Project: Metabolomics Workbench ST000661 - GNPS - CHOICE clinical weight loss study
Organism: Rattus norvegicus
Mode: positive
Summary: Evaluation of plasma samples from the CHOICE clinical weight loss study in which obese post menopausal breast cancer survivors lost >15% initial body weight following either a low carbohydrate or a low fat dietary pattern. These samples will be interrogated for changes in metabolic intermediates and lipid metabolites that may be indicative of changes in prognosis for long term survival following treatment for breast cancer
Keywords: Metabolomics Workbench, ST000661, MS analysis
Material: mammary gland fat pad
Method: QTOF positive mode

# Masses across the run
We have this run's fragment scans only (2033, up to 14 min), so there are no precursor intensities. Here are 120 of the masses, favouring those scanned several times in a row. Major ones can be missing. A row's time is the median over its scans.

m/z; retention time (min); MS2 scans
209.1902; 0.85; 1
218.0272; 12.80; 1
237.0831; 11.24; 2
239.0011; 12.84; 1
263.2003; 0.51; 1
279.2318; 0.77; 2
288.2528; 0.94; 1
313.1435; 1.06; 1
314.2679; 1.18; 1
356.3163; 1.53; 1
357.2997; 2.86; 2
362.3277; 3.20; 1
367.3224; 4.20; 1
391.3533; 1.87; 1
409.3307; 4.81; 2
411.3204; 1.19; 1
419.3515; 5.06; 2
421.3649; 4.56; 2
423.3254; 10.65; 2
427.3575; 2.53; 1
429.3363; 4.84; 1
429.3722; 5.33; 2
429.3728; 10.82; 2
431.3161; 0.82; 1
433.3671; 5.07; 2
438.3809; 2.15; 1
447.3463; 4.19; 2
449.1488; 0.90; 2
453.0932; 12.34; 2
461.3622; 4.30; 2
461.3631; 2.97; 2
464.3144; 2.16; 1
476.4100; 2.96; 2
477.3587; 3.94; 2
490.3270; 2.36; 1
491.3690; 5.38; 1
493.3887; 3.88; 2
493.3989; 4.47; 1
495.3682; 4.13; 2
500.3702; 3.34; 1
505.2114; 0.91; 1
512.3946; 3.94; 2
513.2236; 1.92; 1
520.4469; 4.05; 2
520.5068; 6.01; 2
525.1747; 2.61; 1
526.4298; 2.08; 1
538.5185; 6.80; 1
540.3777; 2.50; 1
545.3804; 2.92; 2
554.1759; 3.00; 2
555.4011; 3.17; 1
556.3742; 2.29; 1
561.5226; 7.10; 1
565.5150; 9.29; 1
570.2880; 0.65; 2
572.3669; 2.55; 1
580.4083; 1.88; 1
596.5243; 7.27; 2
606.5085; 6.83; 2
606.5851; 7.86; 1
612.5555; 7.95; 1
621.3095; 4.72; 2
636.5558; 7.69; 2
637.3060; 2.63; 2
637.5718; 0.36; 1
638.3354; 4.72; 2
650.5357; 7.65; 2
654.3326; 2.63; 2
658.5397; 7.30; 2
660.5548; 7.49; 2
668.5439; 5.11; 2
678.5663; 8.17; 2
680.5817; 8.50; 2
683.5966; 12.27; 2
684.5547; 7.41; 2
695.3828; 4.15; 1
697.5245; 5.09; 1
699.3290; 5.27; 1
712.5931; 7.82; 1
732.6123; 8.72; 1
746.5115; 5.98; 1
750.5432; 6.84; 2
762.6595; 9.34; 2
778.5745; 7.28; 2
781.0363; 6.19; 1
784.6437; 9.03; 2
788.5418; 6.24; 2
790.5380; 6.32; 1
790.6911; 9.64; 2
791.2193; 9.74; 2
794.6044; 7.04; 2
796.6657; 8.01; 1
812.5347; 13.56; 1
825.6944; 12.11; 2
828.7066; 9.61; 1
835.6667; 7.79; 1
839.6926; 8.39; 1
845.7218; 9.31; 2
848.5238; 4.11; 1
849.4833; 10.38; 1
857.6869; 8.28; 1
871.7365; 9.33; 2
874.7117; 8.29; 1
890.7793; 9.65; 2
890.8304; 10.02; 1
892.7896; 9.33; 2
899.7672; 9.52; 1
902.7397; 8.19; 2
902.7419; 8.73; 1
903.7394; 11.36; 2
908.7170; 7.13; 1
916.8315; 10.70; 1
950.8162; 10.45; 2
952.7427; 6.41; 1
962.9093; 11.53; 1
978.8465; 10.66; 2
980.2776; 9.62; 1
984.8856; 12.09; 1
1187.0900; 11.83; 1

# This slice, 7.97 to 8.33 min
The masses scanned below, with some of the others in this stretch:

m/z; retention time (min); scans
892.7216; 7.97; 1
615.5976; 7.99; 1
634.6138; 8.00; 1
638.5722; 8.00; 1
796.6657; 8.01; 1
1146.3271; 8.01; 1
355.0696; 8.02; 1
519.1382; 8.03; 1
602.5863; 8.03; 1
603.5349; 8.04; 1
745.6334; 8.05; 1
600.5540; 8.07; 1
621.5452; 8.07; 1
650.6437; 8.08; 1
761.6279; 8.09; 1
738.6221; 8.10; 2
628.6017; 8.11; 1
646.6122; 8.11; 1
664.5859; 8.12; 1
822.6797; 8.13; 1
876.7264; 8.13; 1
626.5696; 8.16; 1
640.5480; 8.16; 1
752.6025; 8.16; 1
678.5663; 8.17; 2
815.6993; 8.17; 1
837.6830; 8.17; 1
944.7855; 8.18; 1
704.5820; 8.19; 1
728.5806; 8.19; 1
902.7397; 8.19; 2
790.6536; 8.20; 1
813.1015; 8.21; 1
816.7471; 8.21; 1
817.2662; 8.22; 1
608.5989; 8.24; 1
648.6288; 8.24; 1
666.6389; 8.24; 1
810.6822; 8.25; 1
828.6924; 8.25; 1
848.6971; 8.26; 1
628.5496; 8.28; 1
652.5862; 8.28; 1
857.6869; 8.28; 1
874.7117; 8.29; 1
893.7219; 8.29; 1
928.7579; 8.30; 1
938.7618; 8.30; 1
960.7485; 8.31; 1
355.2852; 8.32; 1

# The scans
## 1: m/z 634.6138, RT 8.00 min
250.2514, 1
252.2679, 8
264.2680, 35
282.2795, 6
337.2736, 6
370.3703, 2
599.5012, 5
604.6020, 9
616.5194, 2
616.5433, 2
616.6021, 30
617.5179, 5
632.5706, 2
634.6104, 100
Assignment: Fragments are those of a ceramide. Mass fits Cer 18:1;O2/23:1, C41H79NO3, as [M+H]+.
Peaks: m/z 252.2679 C17H34N+ | m/z 264.2680 C18H34N+ | m/z 282.2795 C18H36NO+ | m/z 337.2736 C21H37O3+ | m/z 370.3703 C23H48NO2+ | m/z 604.6020 C40H78NO2+ (loss of CH2O) | m/z 616.6021 C41H78NO2+ (loss of H2O) | m/z 634.6104 C41H80NO3+ (precursor)

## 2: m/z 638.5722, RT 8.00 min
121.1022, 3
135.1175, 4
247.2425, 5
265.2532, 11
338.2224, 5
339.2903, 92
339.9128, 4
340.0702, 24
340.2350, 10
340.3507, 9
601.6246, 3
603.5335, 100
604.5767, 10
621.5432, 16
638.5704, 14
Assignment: Level 3: DG 18:1_18:1 | C39H72O5 | [M+NH4]+.
Peaks: m/z 135.1175 C10H15+ | m/z 247.2425 C18H31+ | m/z 265.2532 C18H33O+ | m/z 339.2903 C21H39O3+ | m/z 603.5335 C39H71O4+ (loss of H2O + NH3) | m/z 621.5432 C39H73O5+ (loss of NH3) | m/z 638.5704 C39H76NO5+ (precursor)

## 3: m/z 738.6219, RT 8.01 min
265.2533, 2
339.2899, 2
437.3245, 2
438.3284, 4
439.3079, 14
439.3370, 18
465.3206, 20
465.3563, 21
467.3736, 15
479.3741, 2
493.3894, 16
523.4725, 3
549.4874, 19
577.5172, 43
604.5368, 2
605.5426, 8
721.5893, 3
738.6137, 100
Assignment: Formula: undetermined. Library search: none. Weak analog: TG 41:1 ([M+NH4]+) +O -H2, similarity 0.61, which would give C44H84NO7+.

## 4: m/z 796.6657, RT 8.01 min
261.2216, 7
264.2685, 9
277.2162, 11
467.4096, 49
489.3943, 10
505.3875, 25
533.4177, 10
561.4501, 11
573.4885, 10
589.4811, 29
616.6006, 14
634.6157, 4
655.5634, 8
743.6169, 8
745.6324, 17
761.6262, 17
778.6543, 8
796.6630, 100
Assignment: Likely formula C47H89NO8 ([M+H]+, ion C47H90NO8+). This scan alone may not settle the call. Confidence 0.91.
Peaks: m/z 261.2216 C18H29O+ | m/z 264.2685 C18H34N+ | m/z 277.2162 C18H29O2+ | m/z 467.4096 C29H55O4+ | m/z 616.6006 C41H78NO2+ | m/z 634.6157 C41H80NO3+ | m/z 743.6169 C47H83O6+ (loss of 2 H2O + NH3) | m/z 761.6262 C47H85O7+ (loss of H2O + NH3) | m/z 778.6543 C47H88NO7+ (loss of H2O) | m/z 796.6630 C47H90NO8+ (precursor)

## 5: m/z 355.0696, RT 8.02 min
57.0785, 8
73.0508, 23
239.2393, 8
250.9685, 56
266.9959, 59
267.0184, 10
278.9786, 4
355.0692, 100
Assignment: Reads as siloxane background ion. Confidence 0.95.

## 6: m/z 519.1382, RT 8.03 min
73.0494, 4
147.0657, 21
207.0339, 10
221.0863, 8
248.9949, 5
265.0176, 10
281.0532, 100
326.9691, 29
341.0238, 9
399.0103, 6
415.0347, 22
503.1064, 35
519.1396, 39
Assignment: Reads as siloxane background ion. Confidence 0.95.

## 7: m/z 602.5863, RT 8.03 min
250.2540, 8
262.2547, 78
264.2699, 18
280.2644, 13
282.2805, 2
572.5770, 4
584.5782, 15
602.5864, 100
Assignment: Composition C40H76NO2+; not identified further. Confidence 1.00. Likely class: Fatty Acyls.
Peaks: m/z 250.2540 C17H32N+ | m/z 262.2547 C18H32N+ | m/z 264.2699 C18H34N+ | m/z 280.2644 C18H34NO+ | m/z 572.5770 C39H74NO+ (loss of CH2O) | m/z 584.5782 C40H74NO+ (loss of H2O) | m/z 602.5864 C40H76NO2+ (precursor)

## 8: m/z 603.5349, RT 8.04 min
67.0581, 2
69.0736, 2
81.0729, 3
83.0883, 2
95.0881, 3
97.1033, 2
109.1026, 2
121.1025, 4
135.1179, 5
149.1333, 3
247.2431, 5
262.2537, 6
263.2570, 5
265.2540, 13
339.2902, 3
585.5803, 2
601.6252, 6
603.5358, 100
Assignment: Appears at about the same time as scan 2, and together they fit one molecule, C39H72O5, as [M+NH4]+ there and [M+H-H2O]+ here. The ion is then C39H71O4+.

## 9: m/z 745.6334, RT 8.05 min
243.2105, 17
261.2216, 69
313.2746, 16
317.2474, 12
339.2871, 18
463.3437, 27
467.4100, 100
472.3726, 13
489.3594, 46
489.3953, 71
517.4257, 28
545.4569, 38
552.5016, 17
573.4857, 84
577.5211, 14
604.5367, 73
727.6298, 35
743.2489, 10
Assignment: Likely formula C47H84O6 ([M+H]+, ion C47H85O6+). Confidence 0.87. Likely class: Glycerolipids.
Peaks: m/z 243.2105 C18H27+ | m/z 261.2216 C18H29O+ | m/z 313.2746 C19H37O3+ | m/z 317.2474 C21H33O2+ | m/z 463.3437 C28H47O5+ | m/z 467.4100 C29H55O4+ | m/z 489.3594 C30H49O5+ | m/z 489.3953 C31H53O4+ | m/z 517.4257 C33H57O4+ | m/z 545.4569 C35H61O4+ | m/z 573.4857 C37H65O4+ | m/z 577.5211 C37H69O4+ | m/z 727.6298 C47H83O5+ (loss of H2O)

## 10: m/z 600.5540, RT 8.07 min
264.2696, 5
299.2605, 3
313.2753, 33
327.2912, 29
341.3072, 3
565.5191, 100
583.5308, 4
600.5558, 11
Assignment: Lipid: DG 16:0_17:0 (C36H70O5, [M+NH4]+).
Peaks: m/z 264.2696 C18H34N+ | m/z 313.2753 C19H37O3+ | m/z 327.2912 C20H39O3+ | m/z 565.5191 C36H69O4+ (loss of H2O + NH3) | m/z 583.5308 C36H71O5+ (loss of NH3) | m/z 600.5558 C36H74NO5+ (precursor)

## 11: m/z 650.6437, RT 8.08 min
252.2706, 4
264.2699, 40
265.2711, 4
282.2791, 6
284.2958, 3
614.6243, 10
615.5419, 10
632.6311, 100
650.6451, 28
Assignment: [M+H]+ of Cer 18:1;O2/24:0, C42H83NO3 (rule-based lipid annotation).
Peaks: m/z 264.2699 C18H34N+ | m/z 282.2791 C18H36NO+ | m/z 614.6243 C42H80NO+ (loss of 2 H2O) | m/z 650.6451 C42H84NO3+ (precursor)

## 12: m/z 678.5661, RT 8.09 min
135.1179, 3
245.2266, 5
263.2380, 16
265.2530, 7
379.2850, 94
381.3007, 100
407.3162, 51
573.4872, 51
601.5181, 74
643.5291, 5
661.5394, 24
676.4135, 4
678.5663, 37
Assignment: [M+NH4]+ of TG 38:3, C41H72O6 (rule-based lipid annotation).
Peaks: m/z 245.2266 C18H29+ | m/z 263.2380 C18H31O+ | m/z 265.2530 C18H33O+ | m/z 379.2850 C23H39O4+ | m/z 381.3007 C23H41O4+ | m/z 407.3162 C25H43O4+ | m/z 573.4872 C37H65O4+ | m/z 601.5181 C39H69O4+ (loss of C2H7NO2) | m/z 643.5291 C41H71O5+ (loss of H2O + NH3) | m/z 661.5394 C41H73O6+ (loss of NH3) | m/z 678.5663 C41H76NO6+ (precursor)

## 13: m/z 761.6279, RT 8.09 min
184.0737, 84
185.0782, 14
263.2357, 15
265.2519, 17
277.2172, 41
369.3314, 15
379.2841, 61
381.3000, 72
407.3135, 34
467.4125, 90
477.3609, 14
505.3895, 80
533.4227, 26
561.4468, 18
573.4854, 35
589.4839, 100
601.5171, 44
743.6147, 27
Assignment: Formula: undetermined. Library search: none.

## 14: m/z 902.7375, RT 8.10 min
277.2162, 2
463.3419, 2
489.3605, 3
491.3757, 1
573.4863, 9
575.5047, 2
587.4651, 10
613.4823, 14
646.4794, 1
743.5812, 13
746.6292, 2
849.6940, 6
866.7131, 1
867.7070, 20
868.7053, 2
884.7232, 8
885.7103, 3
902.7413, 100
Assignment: Best ion formula, uncertain: C55H100NO8+.
Peaks: m/z 277.2162 C18H29O2+ | m/z 463.3419 C28H47O5+ | m/z 489.3605 C30H49O5+ | m/z 491.3757 C30H51O5+ | m/z 573.4863 C37H65O4+ | m/z 575.5047 C37H67O4+ | m/z 587.4651 C37H63O5+ | m/z 613.4823 C39H65O5+ | m/z 743.5812 C46H79O7+ | m/z 746.6292 C46H84NO6+ | m/z 849.6940 C55H93O6+ (loss of 2 H2O + NH3) | m/z 867.7070 C55H95O7+ (loss of H2O + NH3) | m/z 868.7053 C54H94NO7+ | m/z 902.7413 C55H100NO8+ (precursor)

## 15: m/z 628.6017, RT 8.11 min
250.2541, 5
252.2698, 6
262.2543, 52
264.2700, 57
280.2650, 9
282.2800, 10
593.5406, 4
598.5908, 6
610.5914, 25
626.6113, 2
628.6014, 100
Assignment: Composition C42H78NO2+; not identified further. Confidence 0.99. Likely class: Sphingolipids.
Peaks: m/z 250.2541 C17H32N+ | m/z 252.2698 C17H34N+ | m/z 262.2543 C18H32N+ | m/z 264.2700 C18H34N+ | m/z 280.2650 C18H34NO+ | m/z 282.2800 C18H36NO+ | m/z 598.5908 C41H76NO+ (loss of CH2O) | m/z 610.5914 C42H76NO+ (loss of H2O) | m/z 628.6014 C42H78NO2+ (precursor)

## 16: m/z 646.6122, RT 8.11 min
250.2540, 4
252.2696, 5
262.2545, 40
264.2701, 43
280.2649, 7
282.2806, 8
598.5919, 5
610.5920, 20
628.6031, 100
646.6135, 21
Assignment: Cer 42:3;O2, C42H79NO3, [M+H]+; ceramide by its class-specific fragments.
Peaks: m/z 252.2696 C17H34N+ | m/z 262.2545 C18H32N+ | m/z 264.2701 C18H34N+ | m/z 280.2649 C18H34NO+ | m/z 282.2806 C18H36NO+ | m/z 598.5919 C41H76NO+ (loss of CH4O2) | m/z 610.5920 C42H76NO+ (loss of 2 H2O) | m/z 628.6031 C42H78NO2+ (loss of H2O) | m/z 646.6135 C42H80NO3+ (precursor)

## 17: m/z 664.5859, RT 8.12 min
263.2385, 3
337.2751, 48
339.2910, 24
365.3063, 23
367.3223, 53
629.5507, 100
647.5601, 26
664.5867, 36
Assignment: diacylglycerol; DG 38:3; C41H74O5; [M+NH4]+.
Peaks: m/z 337.2751 C21H37O3+ | m/z 339.2910 C21H39O3+ | m/z 365.3063 C23H41O3+ | m/z 367.3223 C23H43O3+ | m/z 629.5507 C41H73O4+ (loss of H2O + NH3) | m/z 647.5601 C41H75O5+ (loss of NH3) | m/z 664.5867 C41H78NO5+ (precursor)

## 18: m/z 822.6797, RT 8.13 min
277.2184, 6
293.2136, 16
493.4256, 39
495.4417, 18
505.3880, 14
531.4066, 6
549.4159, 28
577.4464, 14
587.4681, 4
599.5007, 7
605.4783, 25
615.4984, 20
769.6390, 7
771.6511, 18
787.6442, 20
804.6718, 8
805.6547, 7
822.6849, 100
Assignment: Best ion formula, uncertain: C49H92NO8+.
Peaks: m/z 277.2184 C18H29O2+ | m/z 293.2136 C18H29O3+ | m/z 493.4256 C31H57O4+ | m/z 495.4417 C31H59O4+ | m/z 505.3880 C31H53O5+ | m/z 549.4159 C33H57O6+ | m/z 577.4464 C35H61O6+ | m/z 605.4783 C37H65O6+ | m/z 769.6390 C49H85O6+ (loss of 2 H2O + NH3) | m/z 787.6442 C49H87O7+ (loss of H2O + NH3) | m/z 804.6718 C49H90NO7+ (loss of H2O) | m/z 805.6547 C49H89O8+ (loss of NH3) | m/z 822.6849 C49H92NO8+ (precursor)

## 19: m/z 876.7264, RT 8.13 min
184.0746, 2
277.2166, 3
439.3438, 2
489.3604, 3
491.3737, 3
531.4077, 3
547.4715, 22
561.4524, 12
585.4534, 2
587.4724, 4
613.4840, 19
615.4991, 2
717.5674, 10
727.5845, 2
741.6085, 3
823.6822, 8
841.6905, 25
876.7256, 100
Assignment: Best ion formula, uncertain: C53H98NO8+.
Peaks: m/z 277.2166 C18H29O2+ | m/z 439.3438 C26H47O5+ | m/z 489.3604 C30H49O5+ | m/z 491.3737 C30H51O5+ | m/z 531.4077 C33H55O5+ | m/z 547.4715 C35H63O4+ | m/z 561.4524 C35H61O5+ | m/z 587.4724 C37H63O5+ | m/z 615.4991 C39H67O5+ | m/z 717.5674 C44H77O7+ | m/z 823.6822 C53H91O6+ (loss of 2 H2O + NH3) | m/z 841.6905 C53H93O7+ (loss of H2O + NH3) | m/z 876.7256 C53H98NO8+ (precursor)

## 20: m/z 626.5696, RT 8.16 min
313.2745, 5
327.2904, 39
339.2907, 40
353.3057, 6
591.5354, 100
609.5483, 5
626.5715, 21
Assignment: Fragments are those of a diacylglycerol. Mass fits DG 17:0_18:1, C38H72O5, as [M+NH4]+.
Peaks: m/z 313.2745 C19H37O3+ | m/z 327.2904 C20H39O3+ | m/z 339.2907 C21H39O3+ | m/z 353.3057 C22H41O3+ | m/z 591.5354 C38H71O4+ (loss of H2O + NH3) | m/z 609.5483 C38H73O5+ (loss of NH3) | m/z 626.5715 C38H76NO5+ (precursor)

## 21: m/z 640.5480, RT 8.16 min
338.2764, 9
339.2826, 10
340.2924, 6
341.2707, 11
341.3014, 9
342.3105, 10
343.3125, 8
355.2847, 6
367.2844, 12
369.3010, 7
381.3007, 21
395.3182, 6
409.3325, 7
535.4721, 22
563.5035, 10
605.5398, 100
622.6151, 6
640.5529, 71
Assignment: Best ion formula, uncertain: C38H74NO6+. Confidence 0.68.
Peaks: m/z 341.2707 C20H37O4+ | m/z 355.2847 C21H39O4+ | m/z 367.2844 C22H39O4+ | m/z 369.3010 C22H41O4+ | m/z 381.3007 C23H41O4+ | m/z 395.3182 C24H43O4+ | m/z 409.3325 C25H45O4+ | m/z 535.4721 C34H63O4+ | m/z 563.5035 C36H67O4+ (loss of C2H7NO2) | m/z 605.5398 C38H71NO4+• | m/z 640.5529 C38H74NO6+ (precursor)

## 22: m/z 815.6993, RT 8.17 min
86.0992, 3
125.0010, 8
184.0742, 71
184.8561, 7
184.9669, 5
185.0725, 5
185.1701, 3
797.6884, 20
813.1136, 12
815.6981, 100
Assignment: sphingomyelin; SM 42:1;O2; C47H95N2O6P; [M+H]+.
Peaks: m/z 125.0010 C2H6O4P+ | m/z 184.0742 C5H15NO4P+ | m/z 797.6884 C47H94N2O5P+ (loss of H2O) | m/z 815.6981 C47H96N2O6P+ (precursor)

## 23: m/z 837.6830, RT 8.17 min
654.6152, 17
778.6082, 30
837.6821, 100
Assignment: Appears at about the same time as scan 22, and the two masses fit one molecule, C47H95N2O6P, as [M+H]+ there and [M+Na]+ here. That would make the ion C47H95N2NaO6P+.
Peaks: m/z 778.6082 C44H86NNaO6P+ (loss of C3H9N) | m/z 837.6821 C47H95N2NaO6P+ (precursor)

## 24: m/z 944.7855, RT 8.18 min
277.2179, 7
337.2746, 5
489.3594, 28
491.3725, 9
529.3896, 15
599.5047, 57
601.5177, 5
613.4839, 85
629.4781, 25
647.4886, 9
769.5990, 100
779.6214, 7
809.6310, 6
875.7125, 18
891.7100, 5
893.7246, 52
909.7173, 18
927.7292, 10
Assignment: Best ion formula, uncertain: C56H107NNaO8+. Another ion of the same compound would help confirm this. Confidence 0.63.
Peaks: m/z 277.2179 C18H29O2+ | m/z 337.2746 C21H37O3+ | m/z 529.3896 C31H54NaO5+ | m/z 599.5047 C37H68NaO4+ | m/z 613.4839 C37H66NaO5+ | m/z 629.4781 C37H66NaO6+ | m/z 647.4886 C37H68NaO7+

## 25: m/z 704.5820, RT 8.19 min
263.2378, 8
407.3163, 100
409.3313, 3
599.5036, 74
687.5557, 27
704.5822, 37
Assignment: Likely formula C43H74O6 ([M+NH4]+, ion C43H78NO6+). Confidence 0.96. Likely class: Glycerolipids.
Peaks: m/z 263.2378 C18H31O+ | m/z 407.3163 C25H43O4+ | m/z 599.5036 C39H67O4+ | m/z 687.5557 C43H75O6+ (loss of NH3) | m/z 704.5822 C43H78NO6+ (precursor)

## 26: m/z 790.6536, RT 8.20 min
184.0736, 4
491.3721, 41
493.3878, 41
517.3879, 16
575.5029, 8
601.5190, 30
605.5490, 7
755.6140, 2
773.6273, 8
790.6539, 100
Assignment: Best ion formula, uncertain: C48H88NO7+.
Peaks: m/z 491.3721 C30H51O5+ | m/z 493.3878 C30H53O5+ | m/z 517.3879 C32H53O5+ | m/z 575.5029 C37H67O4+ | m/z 601.5190 C39H69O4+ | m/z 605.5490 C39H73O4+ | m/z 773.6273 C48H85O7+ (loss of NH3) | m/z 790.6539 C48H88NO7+ (precursor)

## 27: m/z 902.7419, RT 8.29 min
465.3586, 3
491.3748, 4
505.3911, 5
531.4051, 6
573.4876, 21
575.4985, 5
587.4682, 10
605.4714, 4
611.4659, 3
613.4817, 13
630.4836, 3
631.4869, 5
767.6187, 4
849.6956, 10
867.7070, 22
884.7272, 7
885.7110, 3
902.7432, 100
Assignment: Best ion formula, uncertain: C55H100NO8+.
Peaks: m/z 465.3586 C28H49O5+ | m/z 491.3748 C30H51O5+ | m/z 505.3911 C31H53O5+ | m/z 531.4051 C33H55O5+ | m/z 573.4876 C37H65O4+ | m/z 587.4682 C37H63O5+ | m/z 613.4817 C39H65O5+ | m/z 630.4836 C39H66O6+• | m/z 849.6956 C55H93O6+ (loss of 2 H2O + NH3) | m/z 867.7070 C55H95O7+ (loss of H2O + NH3) | m/z 902.7432 C55H100NO8+ (precursor)

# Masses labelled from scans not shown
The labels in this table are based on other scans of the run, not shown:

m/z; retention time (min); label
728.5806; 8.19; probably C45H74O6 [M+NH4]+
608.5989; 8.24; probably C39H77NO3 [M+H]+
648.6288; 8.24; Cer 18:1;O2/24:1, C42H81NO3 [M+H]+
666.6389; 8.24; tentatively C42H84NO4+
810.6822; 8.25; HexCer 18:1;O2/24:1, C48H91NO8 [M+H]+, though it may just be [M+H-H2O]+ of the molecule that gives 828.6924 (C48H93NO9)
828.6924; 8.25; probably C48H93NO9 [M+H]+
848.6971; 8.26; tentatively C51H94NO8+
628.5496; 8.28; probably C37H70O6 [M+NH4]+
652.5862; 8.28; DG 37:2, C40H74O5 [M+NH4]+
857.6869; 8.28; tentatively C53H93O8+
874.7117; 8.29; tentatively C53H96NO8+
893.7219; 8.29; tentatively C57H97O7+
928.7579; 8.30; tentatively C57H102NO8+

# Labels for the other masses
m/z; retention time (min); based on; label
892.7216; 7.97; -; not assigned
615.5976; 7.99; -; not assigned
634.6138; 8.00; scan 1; Cer 18:1;O2/23:1, C41H79NO3 [M+H]+
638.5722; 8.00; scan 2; DG 18:1_18:1, C39H72O5 [M+NH4]+
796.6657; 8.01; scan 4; probably C47H89NO8 [M+H]+
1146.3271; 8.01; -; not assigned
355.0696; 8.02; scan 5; probably a siloxane background ion
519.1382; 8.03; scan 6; probably a siloxane background ion
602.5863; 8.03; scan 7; C40H76NO2+
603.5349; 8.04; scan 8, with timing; probably [M+H-H2O]+ of the molecule that gives 638.5722 (DG 18:1_18:1)
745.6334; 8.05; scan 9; probably C47H84O6 [M+H]+
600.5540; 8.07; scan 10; DG 16:0_17:0, C36H70O5 [M+NH4]+
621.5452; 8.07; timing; probably [M+H]+ of the molecule that gives 638.5722 (DG 18:1_18:1)
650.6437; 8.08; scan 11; Cer 18:1;O2/24:0, C42H83NO3 [M+H]+
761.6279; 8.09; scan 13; not assigned
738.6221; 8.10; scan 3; not assigned
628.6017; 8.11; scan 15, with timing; probably [M+H-H2O]+ of the molecule that gives 646.6122 (Cer 42:3;O2)
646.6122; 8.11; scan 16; Cer 42:3;O2, C42H79NO3 [M+H]+
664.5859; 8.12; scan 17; DG 38:3, C41H74O5 [M+NH4]+
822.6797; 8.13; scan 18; tentatively C49H92NO8+
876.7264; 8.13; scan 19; tentatively C53H98NO8+
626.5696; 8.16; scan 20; DG 17:0_18:1, C38H72O5 [M+NH4]+
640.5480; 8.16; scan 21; tentatively C38H74NO6+
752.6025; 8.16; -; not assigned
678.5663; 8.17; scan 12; TG 38:3, C41H72O6 [M+NH4]+
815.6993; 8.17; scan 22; SM 42:1;O2, C47H95N2O6P [M+H]+
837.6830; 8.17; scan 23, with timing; probably [M+Na]+ of the molecule that gives 815.6993 (SM 42:1;O2)
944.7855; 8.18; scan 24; tentatively C56H107NNaO8+
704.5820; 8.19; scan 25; probably C43H74O6 [M+NH4]+
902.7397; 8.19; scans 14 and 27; tentatively C55H100NO8+
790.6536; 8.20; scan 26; tentatively C48H88NO7+
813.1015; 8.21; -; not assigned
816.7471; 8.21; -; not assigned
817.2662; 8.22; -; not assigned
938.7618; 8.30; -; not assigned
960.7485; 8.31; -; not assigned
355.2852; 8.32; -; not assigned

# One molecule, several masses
- At 8.00 min, 3 masses probably come from one molecule, DG 18:1_18:1 (C39H72O5): 638.5722 [M+NH4]+, 621.5452 [M+H]+ and 603.5349 [M+H-H2O]+.
- At 8.11 min, 2 masses probably come from one molecule, Cer 42:3;O2 (C42H79NO3): 646.6122 [M+H]+ and 628.6017 [M+H-H2O]+.
- At 8.17 min, 2 masses probably come from one molecule, SM 42:1;O2 (C47H95N2O6P): 815.6993 [M+H]+ and 837.6830 [M+Na]+.